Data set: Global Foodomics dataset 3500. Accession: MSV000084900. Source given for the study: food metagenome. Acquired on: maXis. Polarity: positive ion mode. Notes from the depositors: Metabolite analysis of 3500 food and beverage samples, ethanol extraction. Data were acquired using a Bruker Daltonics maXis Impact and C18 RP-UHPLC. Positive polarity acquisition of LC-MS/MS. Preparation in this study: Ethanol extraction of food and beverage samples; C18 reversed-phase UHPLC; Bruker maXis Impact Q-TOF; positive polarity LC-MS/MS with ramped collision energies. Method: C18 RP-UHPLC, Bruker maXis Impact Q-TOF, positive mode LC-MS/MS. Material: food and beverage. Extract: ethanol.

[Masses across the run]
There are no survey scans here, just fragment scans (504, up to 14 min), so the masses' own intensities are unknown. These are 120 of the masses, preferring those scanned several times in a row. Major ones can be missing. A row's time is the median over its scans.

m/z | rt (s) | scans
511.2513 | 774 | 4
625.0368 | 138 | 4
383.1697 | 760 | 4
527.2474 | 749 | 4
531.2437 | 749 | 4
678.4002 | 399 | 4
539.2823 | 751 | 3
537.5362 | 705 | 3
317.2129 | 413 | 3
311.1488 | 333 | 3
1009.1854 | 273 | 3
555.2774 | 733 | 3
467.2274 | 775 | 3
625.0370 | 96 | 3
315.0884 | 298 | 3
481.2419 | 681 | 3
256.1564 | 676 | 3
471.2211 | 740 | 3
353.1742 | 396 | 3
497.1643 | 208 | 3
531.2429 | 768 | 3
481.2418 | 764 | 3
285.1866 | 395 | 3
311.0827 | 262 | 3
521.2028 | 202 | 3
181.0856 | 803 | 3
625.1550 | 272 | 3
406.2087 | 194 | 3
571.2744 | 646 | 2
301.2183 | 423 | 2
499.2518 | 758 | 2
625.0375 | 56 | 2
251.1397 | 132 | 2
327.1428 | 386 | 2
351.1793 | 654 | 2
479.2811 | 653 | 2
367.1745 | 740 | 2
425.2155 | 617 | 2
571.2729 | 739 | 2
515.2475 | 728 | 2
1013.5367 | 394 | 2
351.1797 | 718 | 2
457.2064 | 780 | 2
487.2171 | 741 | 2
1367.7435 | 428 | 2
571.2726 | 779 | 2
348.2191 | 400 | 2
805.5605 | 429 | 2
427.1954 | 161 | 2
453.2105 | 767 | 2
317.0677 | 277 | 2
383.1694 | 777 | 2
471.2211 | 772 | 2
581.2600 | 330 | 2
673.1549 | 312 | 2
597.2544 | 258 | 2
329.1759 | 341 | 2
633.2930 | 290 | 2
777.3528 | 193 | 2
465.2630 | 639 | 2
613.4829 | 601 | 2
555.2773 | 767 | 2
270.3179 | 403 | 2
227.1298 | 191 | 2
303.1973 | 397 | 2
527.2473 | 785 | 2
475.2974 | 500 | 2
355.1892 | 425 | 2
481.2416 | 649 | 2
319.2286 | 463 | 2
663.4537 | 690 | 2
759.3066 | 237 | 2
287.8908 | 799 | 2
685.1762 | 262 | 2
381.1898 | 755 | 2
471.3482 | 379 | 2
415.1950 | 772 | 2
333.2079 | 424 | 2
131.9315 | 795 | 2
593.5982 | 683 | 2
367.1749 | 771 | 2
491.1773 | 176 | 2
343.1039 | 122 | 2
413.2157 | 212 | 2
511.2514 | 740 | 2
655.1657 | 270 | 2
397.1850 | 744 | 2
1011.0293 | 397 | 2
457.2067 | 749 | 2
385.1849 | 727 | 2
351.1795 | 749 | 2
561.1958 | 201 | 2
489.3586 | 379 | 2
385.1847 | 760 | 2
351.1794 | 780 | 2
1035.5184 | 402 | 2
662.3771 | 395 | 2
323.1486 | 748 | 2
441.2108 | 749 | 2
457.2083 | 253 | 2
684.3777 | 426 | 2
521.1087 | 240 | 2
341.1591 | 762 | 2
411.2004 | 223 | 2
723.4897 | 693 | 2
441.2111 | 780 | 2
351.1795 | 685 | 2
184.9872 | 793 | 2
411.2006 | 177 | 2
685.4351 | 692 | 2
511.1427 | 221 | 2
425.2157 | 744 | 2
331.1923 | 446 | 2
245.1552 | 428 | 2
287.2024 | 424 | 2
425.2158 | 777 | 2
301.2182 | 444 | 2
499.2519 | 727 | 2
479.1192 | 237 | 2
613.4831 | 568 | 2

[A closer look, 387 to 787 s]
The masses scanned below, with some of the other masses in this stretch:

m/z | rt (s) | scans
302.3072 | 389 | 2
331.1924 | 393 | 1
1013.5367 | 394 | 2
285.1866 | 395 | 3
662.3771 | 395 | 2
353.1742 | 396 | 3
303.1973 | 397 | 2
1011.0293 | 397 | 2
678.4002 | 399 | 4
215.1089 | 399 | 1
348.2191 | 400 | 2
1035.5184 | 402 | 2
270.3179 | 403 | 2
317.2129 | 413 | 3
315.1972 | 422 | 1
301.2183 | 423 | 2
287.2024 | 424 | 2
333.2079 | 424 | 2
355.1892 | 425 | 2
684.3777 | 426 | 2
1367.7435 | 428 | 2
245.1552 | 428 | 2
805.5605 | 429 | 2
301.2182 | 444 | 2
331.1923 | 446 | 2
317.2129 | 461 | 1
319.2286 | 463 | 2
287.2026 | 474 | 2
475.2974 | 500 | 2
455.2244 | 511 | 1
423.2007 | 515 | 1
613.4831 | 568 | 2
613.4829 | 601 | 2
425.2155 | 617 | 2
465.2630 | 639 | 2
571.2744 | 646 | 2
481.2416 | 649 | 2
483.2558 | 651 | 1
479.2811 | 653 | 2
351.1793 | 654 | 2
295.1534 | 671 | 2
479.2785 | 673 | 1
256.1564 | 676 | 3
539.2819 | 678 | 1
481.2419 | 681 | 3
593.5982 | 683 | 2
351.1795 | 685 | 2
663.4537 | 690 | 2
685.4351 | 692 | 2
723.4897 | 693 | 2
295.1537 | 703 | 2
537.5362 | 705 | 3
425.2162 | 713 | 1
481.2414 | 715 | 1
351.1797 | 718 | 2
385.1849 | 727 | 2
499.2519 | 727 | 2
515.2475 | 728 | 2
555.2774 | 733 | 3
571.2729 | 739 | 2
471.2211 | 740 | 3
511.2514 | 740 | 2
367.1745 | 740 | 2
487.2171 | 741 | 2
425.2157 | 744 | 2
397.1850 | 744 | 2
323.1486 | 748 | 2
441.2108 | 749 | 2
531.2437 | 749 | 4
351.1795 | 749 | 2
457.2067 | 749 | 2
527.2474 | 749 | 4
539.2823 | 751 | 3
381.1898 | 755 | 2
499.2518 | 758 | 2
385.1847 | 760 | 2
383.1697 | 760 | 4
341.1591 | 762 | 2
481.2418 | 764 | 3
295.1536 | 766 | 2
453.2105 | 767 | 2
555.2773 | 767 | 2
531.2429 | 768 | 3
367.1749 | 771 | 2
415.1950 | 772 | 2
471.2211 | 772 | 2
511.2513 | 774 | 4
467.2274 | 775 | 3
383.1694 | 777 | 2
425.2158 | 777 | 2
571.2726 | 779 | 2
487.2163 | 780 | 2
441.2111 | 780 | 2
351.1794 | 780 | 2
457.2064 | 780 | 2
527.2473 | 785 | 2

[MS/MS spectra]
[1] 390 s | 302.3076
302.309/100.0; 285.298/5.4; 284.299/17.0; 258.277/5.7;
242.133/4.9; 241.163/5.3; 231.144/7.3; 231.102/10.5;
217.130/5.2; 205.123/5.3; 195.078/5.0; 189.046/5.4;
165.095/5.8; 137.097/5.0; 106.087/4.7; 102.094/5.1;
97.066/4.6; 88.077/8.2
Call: Likely formula C18H39NO2 ([M+H]+, ion C18H40NO2+).

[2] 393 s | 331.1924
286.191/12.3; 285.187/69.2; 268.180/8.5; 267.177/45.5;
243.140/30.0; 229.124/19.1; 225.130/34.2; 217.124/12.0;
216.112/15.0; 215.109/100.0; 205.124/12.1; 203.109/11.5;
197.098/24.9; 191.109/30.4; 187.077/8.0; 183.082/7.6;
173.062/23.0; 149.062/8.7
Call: C20H26O4, seen as [M+H]+. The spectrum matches carnosol, CC(C)c1cc2c(c(O)c1O)C13CCCC(C)(C)C1CC2OC3=O (MSI level 2). Belongs to Prenol lipids.
Annotated peaks: m/z 285.187 C19H25O2+ (loss of CH2O2) | m/z 267.177 C19H23O+ (loss of CH2O2 + H2O) | m/z 243.140 C16H19O2+ (loss of C4H8O2) | m/z 229.124 C15H17O2+ (loss of C5H10O2) | m/z 225.130 C16H17O+ (loss of C4H10O3) | m/z 217.124 C14H17O2+ (loss of C6H10O2) | m/z 215.109 C14H15O2+ (loss of C6H12O2) | m/z 205.124 C13H17O2+ (loss of C7H10O2) | m/z 203.109 C13H15O2+ (loss of C7H12O2) | m/z 197.098 C14H13O+ (loss of C6H14O3) | m/z 191.109 C12H15O2+ (loss of C8H12O2) | m/z 187.077 C12H11O2+ (loss of C8H16O2) | m/z 183.082 C13H11O+ (loss of C7H16O3) | m/z 173.062 C11H9O2+ (loss of C9H18O2) | m/z 149.062 C9H9O2+ (loss of C11H18O2)

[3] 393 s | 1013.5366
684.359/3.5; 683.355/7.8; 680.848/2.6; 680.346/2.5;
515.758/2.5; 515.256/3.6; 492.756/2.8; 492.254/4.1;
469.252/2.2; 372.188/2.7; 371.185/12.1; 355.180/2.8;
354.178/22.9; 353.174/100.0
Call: Tentative composition C48H87O18P2+. This ion alone may not settle the call.

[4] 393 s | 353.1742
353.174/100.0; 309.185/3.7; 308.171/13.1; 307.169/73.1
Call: Elutes with scan 2, and the two masses fit one molecule, C20H26O4, as [M+H]+ there and [M+Na]+ here. So this ion is probably C20H26NaO4+.
Annotated peaks: m/z 353.174 C20H26NaO4+ precursor | m/z 309.185 C19H26NaO2+ (loss of CO2) | m/z 307.169 C19H24NaO2+ (loss of CH2O2)

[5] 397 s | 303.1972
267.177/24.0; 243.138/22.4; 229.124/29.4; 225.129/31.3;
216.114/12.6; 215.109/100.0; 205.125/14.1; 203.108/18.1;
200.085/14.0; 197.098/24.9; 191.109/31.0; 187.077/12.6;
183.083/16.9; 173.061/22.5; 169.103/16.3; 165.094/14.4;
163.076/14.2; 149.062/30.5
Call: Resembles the [M+H]+ spectrum of carnosol (CC(C)c1cc2c(c(O)c1O)C13CCCC(C)(C)C1CC2OC3=O, m/z 331.1904); the precursor differs by -CO. So [M+H]+ of C19H26O3. The scaffold is a hypothesis.
Annotated peaks: m/z 267.177 C19H23O+ (loss of 2 H2O) | m/z 243.138 C16H19O2+ (loss of C3H8O) | m/z 229.124 C15H17O2+ (loss of C4H10O) | m/z 225.129 C16H17O+ | m/z 215.109 C14H15O2+ (loss of C5H12O) | m/z 205.125 C13H17O2+ (loss of C6H10O) | m/z 203.108 C13H15O2+ (loss of C6H12O) | m/z 191.109 C12H15O2+ (loss of C7H12O) | m/z 187.077 C12H11O2+ (loss of C7H16O) | m/z 173.061 C11H9O2+ (loss of C8H18O) | m/z 169.103 C13H13+ (loss of C6H14O3) | m/z 165.094 C10H13O2+ (loss of C9H14O) | m/z 163.076 C10H11O2+ (loss of C9H16O) | m/z 149.062 C9H9O2+ (loss of C10H18O)

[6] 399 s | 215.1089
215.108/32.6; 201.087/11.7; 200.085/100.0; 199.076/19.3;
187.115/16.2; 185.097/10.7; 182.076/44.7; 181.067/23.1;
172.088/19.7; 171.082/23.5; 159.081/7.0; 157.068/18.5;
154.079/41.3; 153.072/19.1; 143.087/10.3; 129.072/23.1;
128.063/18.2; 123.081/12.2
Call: Ion formula C14H15O2+; adduct and structure open.
Annotated peaks: m/z 215.108 C14H15O2+ precursor | m/z 199.076 C13H11O2+ (loss of CH4) | m/z 187.115 C13H15O+ (loss of CO) | m/z 185.097 C13H13O+ (loss of CH2O) | m/z 181.067 C13H9O+ | m/z 171.082 C12H11O+ (loss of C2H4O) | m/z 159.081 C11H11O+ (loss of C3H4O) | m/z 157.068 C11H9O+ (loss of C3H6O) | m/z 153.072 C12H9+ (loss of C2H6O2) | m/z 143.087 C11H11+ (loss of C3H4O2) | m/z 129.072 C10H9+ (loss of C4H6O2) | m/z 123.081 C8H11O+ (loss of C6H4O)

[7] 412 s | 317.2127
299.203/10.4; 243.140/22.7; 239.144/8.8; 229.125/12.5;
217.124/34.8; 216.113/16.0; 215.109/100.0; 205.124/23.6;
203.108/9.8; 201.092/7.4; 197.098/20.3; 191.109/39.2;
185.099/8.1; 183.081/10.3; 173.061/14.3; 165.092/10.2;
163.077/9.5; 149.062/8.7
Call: Ion formula C20H29O3+; adduct and structure open. Class: Prenol lipids.
Annotated peaks: m/z 299.203 C20H27O2+ (loss of H2O) | m/z 243.140 C16H19O2+ (loss of C4H10O) | m/z 239.144 C17H19O+ | m/z 229.125 C15H17O2+ (loss of C5H12O) | m/z 217.124 C14H17O2+ (loss of C6H12O) | m/z 215.109 C14H15O2+ (loss of C6H14O) | m/z 205.124 C13H17O2+ (loss of C7H12O) | m/z 203.108 C13H15O2+ (loss of C7H14O) | m/z 201.092 C13H13O2+ (loss of C7H16O) | m/z 191.109 C12H15O2+ (loss of C8H14O) | m/z 185.099 C13H13O+ (loss of C7H16O2) | m/z 173.061 C11H9O2+ (loss of C9H20O) | m/z 165.092 C10H13O2+ (loss of C10H16O) | m/z 163.077 C10H11O2+ (loss of C10H18O) | m/z 149.062 C9H9O2+ (loss of C11H20O)

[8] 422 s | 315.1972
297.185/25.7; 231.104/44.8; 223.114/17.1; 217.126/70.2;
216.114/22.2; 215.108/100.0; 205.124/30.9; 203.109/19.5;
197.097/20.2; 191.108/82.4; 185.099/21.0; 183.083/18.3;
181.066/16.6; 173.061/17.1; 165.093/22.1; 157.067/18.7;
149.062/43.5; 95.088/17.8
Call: Ion formula C20H27O3+; adduct and structure open.
Annotated peaks: m/z 297.185 C20H25O2+ (loss of H2O) | m/z 231.104 C14H15O3+ (loss of C6H12) | m/z 217.126 C14H17O2+ (loss of C6H10O) | m/z 215.108 C14H15O2+ (loss of C6H12O) | m/z 205.124 C13H17O2+ (loss of C7H10O) | m/z 203.109 C13H15O2+ (loss of C7H12O) | m/z 197.097 C14H13O+ (loss of C6H14O2) | m/z 191.108 C12H15O2+ (loss of C8H12O) | m/z 185.099 C13H13O+ (loss of C7H14O2) | m/z 183.083 C13H11O+ (loss of C7H16O2) | m/z 173.061 C11H9O2+ (loss of C9H18O) | m/z 165.093 C10H13O2+ (loss of C10H14O) | m/z 157.067 C11H9O+ (loss of C9H18O2) | m/z 149.062 C9H9O2+ (loss of C11H18O) | m/z 95.088 C7H11+

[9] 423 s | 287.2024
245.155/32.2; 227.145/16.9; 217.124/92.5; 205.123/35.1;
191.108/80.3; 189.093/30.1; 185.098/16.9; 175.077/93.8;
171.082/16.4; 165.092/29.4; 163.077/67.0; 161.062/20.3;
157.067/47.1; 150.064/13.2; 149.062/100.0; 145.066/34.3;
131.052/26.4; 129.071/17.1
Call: Ion formula C19H27O2+; adduct and structure open. Class: Prenol lipids.
Annotated peaks: m/z 245.155 C16H21O2+ (loss of C3H6) | m/z 227.145 C16H19O+ (loss of C3H8O) | m/z 217.124 C14H17O2+ (loss of C5H10) | m/z 205.123 C13H17O2+ (loss of C6H10) | m/z 191.108 C12H15O2+ (loss of C7H12) | m/z 189.093 C12H13O2+ (loss of C7H14) | m/z 185.098 C13H13O+ (loss of C6H14O) | m/z 175.077 C11H11O2+ (loss of C8H16) | m/z 171.082 C12H11O+ (loss of C7H16O) | m/z 165.092 C10H13O2+ (loss of C9H14) | m/z 163.077 C10H11O2+ (loss of C9H16) | m/z 161.062 C10H9O2+ (loss of C9H18) | m/z 157.067 C11H9O+ (loss of C8H18O) | m/z 149.062 C9H9O2+ (loss of C10H18) | m/z 145.066 C10H9O+ (loss of C9H18O) | m/z 131.052 C9H7O+ (loss of C10H20O) | m/z 129.071 C10H9+ (loss of C9H18O2)

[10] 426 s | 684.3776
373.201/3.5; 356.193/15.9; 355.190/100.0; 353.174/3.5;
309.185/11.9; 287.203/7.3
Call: Candidate ion formulas, none certain: C38H54NO10+ 0.16.

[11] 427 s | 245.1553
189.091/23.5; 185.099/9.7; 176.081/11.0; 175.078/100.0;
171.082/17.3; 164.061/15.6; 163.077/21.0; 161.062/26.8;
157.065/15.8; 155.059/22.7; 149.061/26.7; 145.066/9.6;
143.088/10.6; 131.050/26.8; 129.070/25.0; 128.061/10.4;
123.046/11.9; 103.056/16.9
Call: Ion formula C16H21O2+; adduct and structure open. A better scan would help confirm this.
Annotated peaks: m/z 189.091 C12H13O2+ (loss of C4H8) | m/z 185.099 C13H13O+ (loss of C3H8O) | m/z 175.078 C11H11O2+ (loss of C5H10) | m/z 171.082 C12H11O+ (loss of C4H10O) | m/z 163.077 C10H11O2+ (loss of C6H10) | m/z 161.062 C10H9O2+ (loss of C6H12) | m/z 157.065 C11H9O+ (loss of C5H12O) | m/z 149.061 C9H9O2+ (loss of C7H12) | m/z 145.066 C10H9O+ (loss of C6H12O) | m/z 143.088 C11H11+ (loss of C5H10O2) | m/z 131.050 C9H7O+ (loss of C7H14O) | m/z 129.070 C10H9+ (loss of C6H12O2) | m/z 103.056 C8H7+ (loss of C8H14O2)

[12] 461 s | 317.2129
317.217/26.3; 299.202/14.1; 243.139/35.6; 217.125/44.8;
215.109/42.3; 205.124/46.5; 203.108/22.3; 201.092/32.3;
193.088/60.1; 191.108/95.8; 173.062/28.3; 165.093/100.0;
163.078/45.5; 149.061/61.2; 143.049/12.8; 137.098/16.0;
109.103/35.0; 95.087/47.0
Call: Likely formula C20H28O3 ([M+H]+, ion C20H29O3+). Class: Prenol lipids.
Annotated peaks: m/z 317.217 C20H29O3+ precursor | m/z 299.202 C20H27O2+ (loss of H2O) | m/z 243.139 C16H19O2+ (loss of C4H10O) | m/z 217.125 C14H17O2+ (loss of C6H12O) | m/z 215.109 C14H15O2+ (loss of C6H14O) | m/z 205.124 C13H17O2+ (loss of C7H12O) | m/z 203.108 C13H15O2+ (loss of C7H14O) | m/z 201.092 C13H13O2+ (loss of C7H16O) | m/z 193.088 C11H13O3+ (loss of C9H16) | m/z 191.108 C12H15O2+ (loss of C8H14O) | m/z 173.062 C11H9O2+ (loss of C9H20O) | m/z 165.093 C10H13O2+ (loss of C10H16O) | m/z 163.078 C10H11O2+ (loss of C10H18O) | m/z 149.061 C9H9O2+ (loss of C11H20O) | m/z 143.049 C10H7O+ (loss of C10H22O2) | m/z 137.098 C9H13O+ (loss of C11H16O2) | m/z 109.103 C8H13+ | m/z 95.087 C7H11+
Possible structures for C20H28O3 [M+H]+ (probability): 11-Hydroxysugiol, CC(C)c1cc2c(c(O)c1O)C1(C)CCCC(C)(C)C1CC2=O (11%) | CC(C)c1cc2c(c(O)c1O)C1(C)CCCC(C)(C)C1C(=O)C2 (5%) | 20-deoxocarnosol, CC(C)c1cc2c(c(O)c1O)C13CCCC(C)(C)C1CC2OC3 (5%) | CC(C)c1cc2c(c(O)c1O)CCC1C(C)(C)CC(=O)CC21C (5%) | Rosmaridiphenol, CC(C)c1cc2c(c(O)c1O)C(=O)C1CCCC(C)(C)C1CC2 (4%) | something else (70%)

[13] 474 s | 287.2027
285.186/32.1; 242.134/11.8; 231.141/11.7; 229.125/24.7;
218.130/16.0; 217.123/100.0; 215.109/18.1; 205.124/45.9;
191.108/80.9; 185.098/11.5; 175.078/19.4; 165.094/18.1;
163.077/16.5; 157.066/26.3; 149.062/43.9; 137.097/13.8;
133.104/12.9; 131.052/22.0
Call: Ion formula C19H27O2+; adduct and structure open.
Annotated peaks: m/z 231.141 C15H19O2+ (loss of C4H8) | m/z 229.125 C15H17O2+ (loss of C4H10) | m/z 217.123 C14H17O2+ (loss of C5H10) | m/z 215.109 C14H15O2+ (loss of C5H12) | m/z 205.124 C13H17O2+ (loss of C6H10) | m/z 191.108 C12H15O2+ (loss of C7H12) | m/z 185.098 C13H13O+ (loss of C6H14O) | m/z 175.078 C11H11O2+ (loss of C8H16) | m/z 165.094 C10H13O2+ (loss of C9H14) | m/z 163.077 C10H11O2+ (loss of C9H16) | m/z 157.066 C11H9O+ (loss of C8H18O) | m/z 149.062 C9H9O2+ (loss of C10H18) | m/z 137.097 C9H13O+ (loss of C10H14O) | m/z 133.104 C10H13+ (loss of C9H14O2) | m/z 131.052 C9H7O+ (loss of C10H20O)

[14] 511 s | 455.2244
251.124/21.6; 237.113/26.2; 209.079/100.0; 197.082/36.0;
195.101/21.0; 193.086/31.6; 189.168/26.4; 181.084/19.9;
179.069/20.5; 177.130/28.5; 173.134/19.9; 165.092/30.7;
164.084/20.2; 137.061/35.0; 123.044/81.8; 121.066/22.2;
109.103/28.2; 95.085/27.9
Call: Small ions: 109.103 C8H13+.

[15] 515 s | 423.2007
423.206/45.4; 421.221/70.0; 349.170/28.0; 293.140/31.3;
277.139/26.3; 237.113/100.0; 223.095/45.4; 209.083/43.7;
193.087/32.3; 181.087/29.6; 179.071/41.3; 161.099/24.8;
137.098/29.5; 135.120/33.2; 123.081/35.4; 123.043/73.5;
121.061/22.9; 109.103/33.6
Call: Small ions: 109.103 C8H13+.

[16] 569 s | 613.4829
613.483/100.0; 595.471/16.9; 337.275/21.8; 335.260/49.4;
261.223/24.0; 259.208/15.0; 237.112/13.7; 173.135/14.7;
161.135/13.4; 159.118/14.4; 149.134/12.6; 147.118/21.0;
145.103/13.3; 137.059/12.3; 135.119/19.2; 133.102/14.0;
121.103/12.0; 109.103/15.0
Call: Likely formula C39H64O5 ([M+H]+, ion C39H65O5+). Class: Glycerolipids.
Annotated peaks: m/z 613.483 C39H65O5+ precursor | m/z 337.275 C21H37O3+ | m/z 335.260 C21H35O3+ | m/z 261.223 C18H29O+ | m/z 259.208 C18H27O+ | m/z 237.112 C13H17O4+ | m/z 173.135 C13H17+ | m/z 161.135 C12H17+ | m/z 159.118 C12H15+ | m/z 149.134 C11H17+ | m/z 147.118 C11H15+ | m/z 145.103 C11H13+ | m/z 135.119 C10H15+ | m/z 133.102 C10H13+ | m/z 121.103 C9H13+ | m/z 109.103 C8H13+

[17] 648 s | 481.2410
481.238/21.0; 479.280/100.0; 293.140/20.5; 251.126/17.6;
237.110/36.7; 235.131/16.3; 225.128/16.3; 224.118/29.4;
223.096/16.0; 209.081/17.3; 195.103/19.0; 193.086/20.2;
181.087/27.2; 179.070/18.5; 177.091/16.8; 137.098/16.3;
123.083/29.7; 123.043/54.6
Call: No confident match or formula.

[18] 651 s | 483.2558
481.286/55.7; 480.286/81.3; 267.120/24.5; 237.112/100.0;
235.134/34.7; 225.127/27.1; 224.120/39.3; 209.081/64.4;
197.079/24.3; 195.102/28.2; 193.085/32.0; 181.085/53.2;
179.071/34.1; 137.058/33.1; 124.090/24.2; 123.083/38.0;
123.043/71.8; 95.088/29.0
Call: Small ions: 95.088 C7H11+.

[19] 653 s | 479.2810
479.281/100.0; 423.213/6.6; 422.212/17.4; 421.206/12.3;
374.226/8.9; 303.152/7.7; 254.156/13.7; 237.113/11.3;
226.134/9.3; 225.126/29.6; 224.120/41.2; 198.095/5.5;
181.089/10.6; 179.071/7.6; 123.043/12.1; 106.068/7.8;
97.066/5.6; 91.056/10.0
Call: No annotation.

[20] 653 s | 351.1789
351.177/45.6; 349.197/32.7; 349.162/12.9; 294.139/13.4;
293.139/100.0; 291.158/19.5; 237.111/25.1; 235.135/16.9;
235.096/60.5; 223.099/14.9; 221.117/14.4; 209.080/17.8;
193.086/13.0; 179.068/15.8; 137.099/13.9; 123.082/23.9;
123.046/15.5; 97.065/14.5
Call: Likely formula C17H28O6 ([M+Na]+, ion C17H28NaO6+).
Annotated peaks: m/z 291.158 C15H24NaO4+ (loss of C2H4O2) | m/z 237.111 C11H18NaO4+ (loss of C6H10O2) | m/z 235.096 C11H16NaO4+ (loss of C6H12O2) | m/z 193.086 C9H14NaO3+ (loss of C8H14O3) | m/z 179.068 C8H12NaO3+ (loss of C9H16O3) | m/z 137.099 C9H13O+ | m/z 123.082 C8H11O+ | m/z 97.065 C6H9O+

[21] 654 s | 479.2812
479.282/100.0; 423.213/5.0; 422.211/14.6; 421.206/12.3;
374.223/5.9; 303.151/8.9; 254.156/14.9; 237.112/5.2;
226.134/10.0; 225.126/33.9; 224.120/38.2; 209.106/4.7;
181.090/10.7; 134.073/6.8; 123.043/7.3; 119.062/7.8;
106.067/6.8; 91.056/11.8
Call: No confident match or formula.

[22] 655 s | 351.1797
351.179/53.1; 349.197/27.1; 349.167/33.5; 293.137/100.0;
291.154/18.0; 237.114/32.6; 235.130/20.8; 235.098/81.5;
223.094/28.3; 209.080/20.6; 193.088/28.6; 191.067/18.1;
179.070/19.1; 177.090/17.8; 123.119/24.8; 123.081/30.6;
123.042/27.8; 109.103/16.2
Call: Likely formula C17H28O6 ([M+Na]+, ion C17H28NaO6+).
Annotated peaks: m/z 351.179 C17H28NaO6+ precursor | m/z 293.137 C14H22NaO5+ (loss of C3H6O) | m/z 235.130 C12H20NaO3+ (loss of C5H8O3) | m/z 235.098 C11H16NaO4+ (loss of C6H12O2) | m/z 177.090 C9H14NaO2+ (loss of C8H14O4) | m/z 123.119 C9H15+ | m/z 109.103 C8H13+

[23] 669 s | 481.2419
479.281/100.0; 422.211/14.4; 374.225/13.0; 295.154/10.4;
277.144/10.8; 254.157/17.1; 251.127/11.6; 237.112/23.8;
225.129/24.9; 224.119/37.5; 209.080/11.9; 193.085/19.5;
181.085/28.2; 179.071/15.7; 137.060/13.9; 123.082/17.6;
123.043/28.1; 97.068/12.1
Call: Unassigned.

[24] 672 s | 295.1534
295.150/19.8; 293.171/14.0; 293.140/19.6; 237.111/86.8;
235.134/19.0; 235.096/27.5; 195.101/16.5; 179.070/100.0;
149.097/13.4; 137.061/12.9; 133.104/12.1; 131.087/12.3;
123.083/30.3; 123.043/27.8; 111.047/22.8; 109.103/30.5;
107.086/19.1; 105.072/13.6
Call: Tentative composition C14H24NaO5+. A better scan would help confirm this.
Annotated peaks: m/z 237.111 C11H18NaO4+ (loss of C3H6O) | m/z 235.134 C12H20NaO3+ (loss of C2H4O2) | m/z 235.096 C11H16NaO4+ (loss of C3H8O) | m/z 195.101 C9H16NaO3+ (loss of C5H8O2) | m/z 179.070 C8H12NaO3+ (loss of C6H12O2) | m/z 137.061 C8H9O2+ | m/z 133.104 C10H13+ | m/z 131.087 C10H11+ | m/z 123.083 C8H11O+ (loss of C6H13NaO4) | m/z 111.047 C6H7O2+ (loss of C8H17NaO3) | m/z 109.103 C8H13+ (loss of C6H11NaO5) | m/z 105.072 C8H9+
Possible structures for C14H24O5 [M+Na]+ (probability): 1,2-bis[(4S)-2,2-dimethyl-1,3-dioxolan-4-yl]but-3-en-2-ol, C=CC(O)(CC1COC(C)(C)O1)C1COC(C)(C)O1 (10%) | something else (90%)

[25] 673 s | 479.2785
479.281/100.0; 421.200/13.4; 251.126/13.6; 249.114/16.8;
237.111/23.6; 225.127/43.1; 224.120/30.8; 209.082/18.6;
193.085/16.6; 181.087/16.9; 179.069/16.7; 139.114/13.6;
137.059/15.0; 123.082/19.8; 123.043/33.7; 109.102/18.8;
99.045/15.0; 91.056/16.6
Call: Candidate ion formulas, none certain: C25H39N2O7+ 0.11.

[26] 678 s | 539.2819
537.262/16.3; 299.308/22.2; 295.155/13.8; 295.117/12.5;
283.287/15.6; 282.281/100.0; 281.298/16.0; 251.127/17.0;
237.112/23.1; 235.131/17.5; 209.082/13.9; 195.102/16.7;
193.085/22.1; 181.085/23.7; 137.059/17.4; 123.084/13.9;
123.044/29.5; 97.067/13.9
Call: Small ions: 123.084 C8H11O+. Candidate ion formulas, none certain: C27H43N2O7S+ 0.14.

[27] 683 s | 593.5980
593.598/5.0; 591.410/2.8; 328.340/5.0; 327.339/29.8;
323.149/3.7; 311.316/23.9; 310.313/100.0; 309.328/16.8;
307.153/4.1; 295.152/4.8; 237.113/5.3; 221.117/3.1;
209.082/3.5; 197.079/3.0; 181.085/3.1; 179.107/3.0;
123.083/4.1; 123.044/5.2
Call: Likely CCCCCCCCCCCCCCCCCC(=O)NCCNC(=O)CCCCCCCCCCCCCCCCC or a close isomer (C38H76N2O2, [M+H]+). Class: Fatty Acyls.
Annotated peaks: m/z 593.598 C38H77N2O2+ precursor | m/z 327.339 C20H43N2O+ | m/z 310.313 C20H40NO+ | m/z 309.328 C20H41N2+ | m/z 123.083 C8H11O+

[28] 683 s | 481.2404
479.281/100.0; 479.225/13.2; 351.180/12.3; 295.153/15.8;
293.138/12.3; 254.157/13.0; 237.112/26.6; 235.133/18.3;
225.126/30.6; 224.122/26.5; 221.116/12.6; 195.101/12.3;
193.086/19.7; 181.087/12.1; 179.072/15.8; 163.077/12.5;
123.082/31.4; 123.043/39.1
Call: No confident match or formula.

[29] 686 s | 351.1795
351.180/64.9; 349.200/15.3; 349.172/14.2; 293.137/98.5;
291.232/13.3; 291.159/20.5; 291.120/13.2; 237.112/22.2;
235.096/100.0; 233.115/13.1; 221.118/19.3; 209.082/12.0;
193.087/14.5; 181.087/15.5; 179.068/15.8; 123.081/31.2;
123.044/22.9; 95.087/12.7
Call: Likely formula C17H28O6 ([M+Na]+, ion C17H28NaO6+).
Annotated peaks: m/z 351.180 C17H28NaO6+ precursor | m/z 293.137 C14H22NaO5+ (loss of C3H6O) | m/z 291.159 C15H24NaO4+ (loss of C2H4O2) | m/z 291.120 C14H20NaO5+ (loss of C3H8O) | m/z 237.112 C11H18NaO4+ (loss of C6H10O2) | m/z 235.096 C11H16NaO4+ (loss of C6H12O2) | m/z 233.115 C12H18NaO3+ (loss of C5H10O3) | m/z 179.068 C8H12NaO3+ (loss of C9H16O3) | m/z 123.081 C8H11O+ | m/z 95.087 C7H11+

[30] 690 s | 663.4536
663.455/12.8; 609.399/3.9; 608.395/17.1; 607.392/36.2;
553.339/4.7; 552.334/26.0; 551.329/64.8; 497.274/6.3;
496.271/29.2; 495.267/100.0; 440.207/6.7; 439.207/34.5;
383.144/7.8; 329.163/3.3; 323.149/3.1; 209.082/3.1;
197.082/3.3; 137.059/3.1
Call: [M+H]+, C42H63O4P, CC(C)(C)c1ccc(OP(=O)(Oc2ccc(C(C)(C)C)cc2C(C)(C)C)Oc2ccc(C(C)(C)C)cc2C(C)(C)C)c(C(C)(C)C)c1, Tris(2,4-di-tert-butylphenyl)phosphate [level 2]. Belongs to Organic acids and derivatives / Organic phosphoric acids and derivatives.
Annotated peaks: m/z 663.455 C42H64O4P+ precursor | m/z 607.392 C38H56O4P+ (loss of C4H8) | m/z 551.329 C34H48O4P+ (loss of C8H16) | m/z 495.267 C30H40O4P+ (loss of C12H24) | m/z 439.207 C26H32O4P+ | m/z 383.144 C22H24O4P+

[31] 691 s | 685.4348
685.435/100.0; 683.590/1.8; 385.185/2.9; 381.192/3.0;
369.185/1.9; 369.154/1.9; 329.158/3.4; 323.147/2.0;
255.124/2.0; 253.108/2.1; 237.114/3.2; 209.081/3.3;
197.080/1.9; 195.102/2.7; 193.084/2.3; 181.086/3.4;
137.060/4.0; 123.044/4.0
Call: Elutes with scan 30, and the two masses fit one molecule, C42H63O4P, as [M+H]+ there and [M+Na]+ here. The ion is then C42H63NaO4P+.

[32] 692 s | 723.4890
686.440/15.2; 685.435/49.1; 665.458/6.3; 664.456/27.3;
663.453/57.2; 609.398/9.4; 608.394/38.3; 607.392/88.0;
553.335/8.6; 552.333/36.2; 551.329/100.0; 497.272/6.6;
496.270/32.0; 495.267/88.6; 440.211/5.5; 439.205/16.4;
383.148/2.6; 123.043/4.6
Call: Tentative composition C39H73NaO8P+. A better scan would help confirm this. Much of the strong signal is not assigned to this ion.

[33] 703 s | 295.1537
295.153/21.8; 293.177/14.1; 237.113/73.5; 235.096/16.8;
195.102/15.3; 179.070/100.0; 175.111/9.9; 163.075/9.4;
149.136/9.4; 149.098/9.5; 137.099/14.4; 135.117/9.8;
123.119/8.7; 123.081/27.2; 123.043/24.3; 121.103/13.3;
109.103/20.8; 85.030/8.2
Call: Tentative composition C14H24NaO5+. A better scan would help confirm this.
Annotated peaks: m/z 295.153 C14H24NaO5+ precursor | m/z 235.096 C11H16NaO4+ (loss of C3H8O) | m/z 179.070 C8H12NaO3+ (loss of C6H12O2) | m/z 175.111 C10H16NaO+ (loss of C4H8O4) | m/z 163.075 C8H12NaO2+ (loss of C6H12O3) | m/z 149.136 C11H17+ (loss of C3H7NaO5) | m/z 149.098 C10H13O+ | m/z 137.099 C9H13O+ (loss of C5H11NaO4) | m/z 123.119 C9H15+ (loss of C5H9NaO5) | m/z 123.081 C8H11O+ (loss of C6H13NaO4) | m/z 121.103 C9H13+ (loss of C5H11NaO5) | m/z 109.103 C8H13+ (loss of C6H11NaO5) | m/z 85.030 C4H5O2+
Possible structures for C14H24O5 [M+Na]+ (probability): 1,2-bis[(4S)-2,2-dimethyl-1,3-dioxolan-4-yl]but-3-en-2-ol, C=CC(O)(CC1COC(C)(C)O1)C1COC(C)(C)O1 (10%) | something else (90%)

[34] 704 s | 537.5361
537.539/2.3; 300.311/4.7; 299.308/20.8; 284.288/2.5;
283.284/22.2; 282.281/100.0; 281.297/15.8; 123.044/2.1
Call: [M+H]+ of C34H68N2O2; a weak lead is N-[2-(hexadecanoylamino)ethyl]hexadecanamide, CCCCCCCCCCCCCCCC(=O)NCCNC(=O)CCCCCCCCCCCCCCC or something close to it. Class: Fatty Acyls.
Annotated peaks: m/z 537.539 C34H69N2O2+ precursor | m/z 299.308 C18H39N2O+ | m/z 282.281 C18H36NO+ | m/z 281.297 C18H37N2+

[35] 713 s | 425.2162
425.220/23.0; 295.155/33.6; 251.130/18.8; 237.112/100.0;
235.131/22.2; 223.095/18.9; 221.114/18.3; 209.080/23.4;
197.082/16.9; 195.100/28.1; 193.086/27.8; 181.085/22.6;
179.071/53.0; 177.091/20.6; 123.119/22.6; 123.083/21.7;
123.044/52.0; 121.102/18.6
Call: Likely formula C20H34O8 ([M+Na]+, ion C20H34NaO8+).
Annotated peaks: m/z 425.220 C20H34NaO8+ precursor | m/z 237.112 C11H18NaO4+ (loss of C9H16O4) | m/z 235.131 C12H20NaO3+ (loss of C8H14O5) | m/z 223.095 C10H16NaO4+ | m/z 195.100 C9H16NaO3+ | m/z 193.086 C9H14NaO3+ | m/z 181.085 C8H14NaO3+ | m/z 177.091 C9H14NaO2+ | m/z 123.119 C9H15+ | m/z 123.083 C8H11O+

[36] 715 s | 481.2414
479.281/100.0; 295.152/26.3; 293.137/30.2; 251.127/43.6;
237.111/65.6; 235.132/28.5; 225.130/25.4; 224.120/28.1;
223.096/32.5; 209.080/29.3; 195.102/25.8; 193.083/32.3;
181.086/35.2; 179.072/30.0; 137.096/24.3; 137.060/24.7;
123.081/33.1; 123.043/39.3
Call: Tentative composition C23H38NaO9+. A better scan would help confirm this.
Annotated peaks: m/z 295.152 C14H24NaO5+ (loss of C9H14O4) | m/z 293.137 C14H22NaO5+ (loss of C9H16O4) | m/z 251.127 C12H20NaO4+ | m/z 237.111 C11H18NaO4+ | m/z 235.132 C12H20NaO3+ | m/z 193.083 C9H14NaO3+

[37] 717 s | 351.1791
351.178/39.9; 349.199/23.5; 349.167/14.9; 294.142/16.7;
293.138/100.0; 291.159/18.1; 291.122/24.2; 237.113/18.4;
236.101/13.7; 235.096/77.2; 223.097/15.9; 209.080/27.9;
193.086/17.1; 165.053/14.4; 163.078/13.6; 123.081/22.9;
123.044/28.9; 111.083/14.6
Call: Tentative composition C17H28NaO6+.
Annotated peaks: m/z 351.178 C17H28NaO6+ precursor | m/z 293.138 C14H22NaO5+ (loss of C3H6O) | m/z 291.159 C15H24NaO4+ (loss of C2H4O2) | m/z 291.122 C14H20NaO5+ (loss of C3H8O) | m/z 235.096 C11H16NaO4+ (loss of C6H12O2) | m/z 193.086 C9H14NaO3+ (loss of C8H14O3) | m/z 165.053 C7H10NaO3+ (loss of C10H18O3) | m/z 163.078 C10H11O2+ | m/z 123.081 C8H11O+ | m/z 111.083 C7H11O+

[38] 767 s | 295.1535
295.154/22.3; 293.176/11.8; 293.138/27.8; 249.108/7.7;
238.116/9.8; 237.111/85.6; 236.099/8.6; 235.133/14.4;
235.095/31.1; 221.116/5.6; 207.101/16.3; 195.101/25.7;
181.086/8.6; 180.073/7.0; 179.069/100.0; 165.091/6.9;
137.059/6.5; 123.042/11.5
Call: Tentative composition C14H24NaO5+.
Annotated peaks: m/z 295.154 C14H24NaO5+ precursor | m/z 237.111 C11H18NaO4+ (loss of C3H6O) | m/z 235.133 C12H20NaO3+ (loss of C2H4O2) | m/z 235.095 C11H16NaO4+ (loss of C3H8O) | m/z 221.116 C11H18NaO3+ (loss of C3H6O2) | m/z 207.101 C10H16NaO3+ (loss of C4H8O2) | m/z 195.101 C9H16NaO3+ (loss of C5H8O2) | m/z 179.069 C8H12NaO3+ (loss of C6H12O2)
Possible structures for C14H24O5 [M+Na]+ (probability): 1,2-bis[(4S)-2,2-dimethyl-1,3-dioxolan-4-yl]but-3-en-2-ol, C=CC(O)(CC1COC(C)(C)O1)C1COC(C)(C)O1 (16%) | something else (84%)

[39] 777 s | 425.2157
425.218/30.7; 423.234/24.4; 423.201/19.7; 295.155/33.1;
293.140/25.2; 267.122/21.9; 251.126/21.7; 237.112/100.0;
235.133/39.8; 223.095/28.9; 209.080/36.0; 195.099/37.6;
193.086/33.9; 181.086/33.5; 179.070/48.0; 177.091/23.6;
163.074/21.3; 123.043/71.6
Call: Likely formula C20H34O8 ([M+Na]+, ion C20H34NaO8+).
Annotated peaks: m/z 425.218 C20H34NaO8+ precursor | m/z 293.140 C14H22NaO5+ (loss of C6H12O3) | m/z 267.122 C12H20NaO5+ (loss of C8H14O3) | m/z 251.126 C12H20NaO4+ (loss of C8H14O4) | m/z 237.112 C11H18NaO4+ (loss of C9H16O4) | m/z 235.133 C12H20NaO3+ (loss of C8H14O5) | m/z 223.095 C10H16NaO4+ | m/z 193.086 C9H14NaO3+ | m/z 181.086 C8H14NaO3+ | m/z 179.070 C8H12NaO3+ | m/z 177.091 C9H14NaO2+ | m/z 163.074 C8H12NaO2+

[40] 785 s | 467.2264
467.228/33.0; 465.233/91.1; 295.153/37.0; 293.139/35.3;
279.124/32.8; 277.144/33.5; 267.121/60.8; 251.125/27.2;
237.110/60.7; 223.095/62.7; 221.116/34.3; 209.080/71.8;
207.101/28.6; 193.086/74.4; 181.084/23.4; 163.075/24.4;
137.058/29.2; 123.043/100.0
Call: Not annotated.

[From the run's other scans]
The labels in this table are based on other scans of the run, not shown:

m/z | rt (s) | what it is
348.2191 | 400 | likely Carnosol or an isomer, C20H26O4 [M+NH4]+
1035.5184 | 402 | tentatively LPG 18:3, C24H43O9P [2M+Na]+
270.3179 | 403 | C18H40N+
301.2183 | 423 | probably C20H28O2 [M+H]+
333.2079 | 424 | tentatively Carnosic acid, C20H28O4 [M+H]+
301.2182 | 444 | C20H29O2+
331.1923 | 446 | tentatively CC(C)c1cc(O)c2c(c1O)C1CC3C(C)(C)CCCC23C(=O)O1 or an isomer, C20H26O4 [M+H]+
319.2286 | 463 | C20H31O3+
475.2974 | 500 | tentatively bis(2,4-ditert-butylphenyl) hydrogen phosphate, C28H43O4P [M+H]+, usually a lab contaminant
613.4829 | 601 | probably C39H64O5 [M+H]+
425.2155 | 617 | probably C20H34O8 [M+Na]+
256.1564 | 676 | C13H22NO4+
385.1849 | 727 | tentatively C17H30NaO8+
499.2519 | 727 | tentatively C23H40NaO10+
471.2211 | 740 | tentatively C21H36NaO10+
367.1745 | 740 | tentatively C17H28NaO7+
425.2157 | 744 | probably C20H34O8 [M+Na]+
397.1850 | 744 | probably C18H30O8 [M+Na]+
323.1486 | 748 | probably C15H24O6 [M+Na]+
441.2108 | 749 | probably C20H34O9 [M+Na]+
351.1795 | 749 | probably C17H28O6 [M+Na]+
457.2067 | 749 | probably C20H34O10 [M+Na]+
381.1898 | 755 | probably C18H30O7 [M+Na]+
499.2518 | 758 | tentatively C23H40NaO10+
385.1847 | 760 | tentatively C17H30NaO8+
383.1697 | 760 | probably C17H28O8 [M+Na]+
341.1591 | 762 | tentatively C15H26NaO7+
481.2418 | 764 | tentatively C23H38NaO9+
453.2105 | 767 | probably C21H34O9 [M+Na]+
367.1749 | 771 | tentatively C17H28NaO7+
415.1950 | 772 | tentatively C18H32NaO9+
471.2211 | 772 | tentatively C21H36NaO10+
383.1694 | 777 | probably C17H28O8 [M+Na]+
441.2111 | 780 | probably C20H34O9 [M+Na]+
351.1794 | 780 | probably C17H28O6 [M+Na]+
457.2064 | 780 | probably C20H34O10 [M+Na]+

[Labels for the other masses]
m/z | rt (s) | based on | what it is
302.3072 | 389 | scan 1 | probably C18H39NO2 [M+H]+
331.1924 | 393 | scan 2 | putatively carnosol, C20H26O4 [M+H]+
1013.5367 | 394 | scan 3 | tentatively C48H87O18P2+
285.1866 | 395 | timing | probably [M+H-H2O]+ of the molecule that gives 303.1973 (C19H26O3)
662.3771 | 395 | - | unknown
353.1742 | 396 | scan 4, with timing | probably [M+Na]+ of the molecule that gives 331.1924 (putatively carnosol)
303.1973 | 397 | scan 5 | probably C19H26O3 [M+H]+
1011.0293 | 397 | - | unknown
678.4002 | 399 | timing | probably [2M+NH4]+ of the molecule that gives 348.2191 (likely Carnosol or an isomer)
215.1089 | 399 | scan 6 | C14H15O2+
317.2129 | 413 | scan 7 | C20H29O3+
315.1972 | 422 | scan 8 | C20H27O3+
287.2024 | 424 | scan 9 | C19H27O2+
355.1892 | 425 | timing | probably [M+Na]+ of the molecule that gives 333.2079 (tentatively Carnosic acid)
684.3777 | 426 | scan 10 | unknown
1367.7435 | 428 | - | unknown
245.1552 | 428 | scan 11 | probably C16H21O2+
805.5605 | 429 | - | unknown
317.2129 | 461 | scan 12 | probably C20H28O3 [M+H]+
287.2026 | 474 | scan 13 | C19H27O2+
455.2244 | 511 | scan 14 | unknown
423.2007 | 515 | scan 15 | unknown
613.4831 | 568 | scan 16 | probably C39H64O5 [M+H]+
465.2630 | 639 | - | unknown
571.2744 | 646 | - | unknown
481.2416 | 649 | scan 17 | unknown
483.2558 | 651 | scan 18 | unknown
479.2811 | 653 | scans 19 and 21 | unknown
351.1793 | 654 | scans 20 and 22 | probably C17H28O6 [M+Na]+
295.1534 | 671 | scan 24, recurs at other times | tentatively C14H24NaO5+ (perhaps background, or a peak's tail)
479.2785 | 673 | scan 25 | unknown
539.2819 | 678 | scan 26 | unknown
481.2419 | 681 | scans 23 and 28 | unknown
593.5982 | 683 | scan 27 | likely CCCCCCCCCCCCCCCCCC(=O)NCCNC(=O)CCCCCCCCCCCCCCCCC or an isomer, C38H76N2O2 [M+H]+, usually a lab contaminant
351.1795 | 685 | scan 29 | probably C17H28O6 [M+Na]+
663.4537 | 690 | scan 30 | putatively Tris(2,4-di-tert-butylphenyl)phosphate, C42H63O4P [M+H]+, usually a lab contaminant
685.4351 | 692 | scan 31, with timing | probably [M+Na]+ of the molecule that gives 663.4537 (putatively Tris(2,4-di-tert-butylphenyl)phosphate), usually a lab contaminant
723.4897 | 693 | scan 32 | tentatively C39H73NaO8P+ (the spectrum may be mixed)
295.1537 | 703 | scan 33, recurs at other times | tentatively C14H24NaO5+ (perhaps background, or a peak's tail)
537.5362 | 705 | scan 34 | tentatively N-[2-(hexadecanoylamino)ethyl]hexadecanamide or an isomer, C34H68N2O2 [M+H]+, usually a lab contaminant
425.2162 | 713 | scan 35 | probably C20H34O8 [M+Na]+
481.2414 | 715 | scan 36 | tentatively C23H38NaO9+
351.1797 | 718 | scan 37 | tentatively C17H28NaO6+
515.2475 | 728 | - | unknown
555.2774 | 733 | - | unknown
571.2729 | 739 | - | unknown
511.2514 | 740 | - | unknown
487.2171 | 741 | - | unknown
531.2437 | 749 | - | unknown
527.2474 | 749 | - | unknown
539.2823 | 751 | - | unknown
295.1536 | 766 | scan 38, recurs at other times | tentatively C14H24NaO5+ (perhaps background, or a peak's tail)
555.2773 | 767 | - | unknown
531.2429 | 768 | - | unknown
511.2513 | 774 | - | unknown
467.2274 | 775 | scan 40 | unknown
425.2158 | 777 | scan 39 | probably C20H34O8 [M+Na]+
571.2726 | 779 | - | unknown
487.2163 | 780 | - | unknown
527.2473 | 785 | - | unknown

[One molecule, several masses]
- At 393 s, 2 masses probably come from one molecule, putatively carnosol (C20H26O4): 331.1924 [M+H]+ and 353.1742 [M+Na]+.
- At 397 s, 2 masses probably come from one molecule, C19H26O3: 303.1973 [M+H]+ and 285.1866 [M+H-H2O]+.
- At 400 s, 2 masses probably come from one molecule, likely Carnosol or an isomer (C20H26O4): 348.2191 [M+NH4]+ and 678.4002 [2M+NH4]+.
- At 424 s, 2 masses probably come from one molecule, tentatively Carnosic acid (C20H28O4): 333.2079 [M+H]+ and 355.1892 [M+Na]+.
- At 690 s, 2 masses probably come from one molecule, putatively Tris(2,4-di-tert-butylphenyl)phosphate (C42H63O4P), usually a lab contaminant: 663.4537 [M+H]+ and 685.4351 [M+Na]+.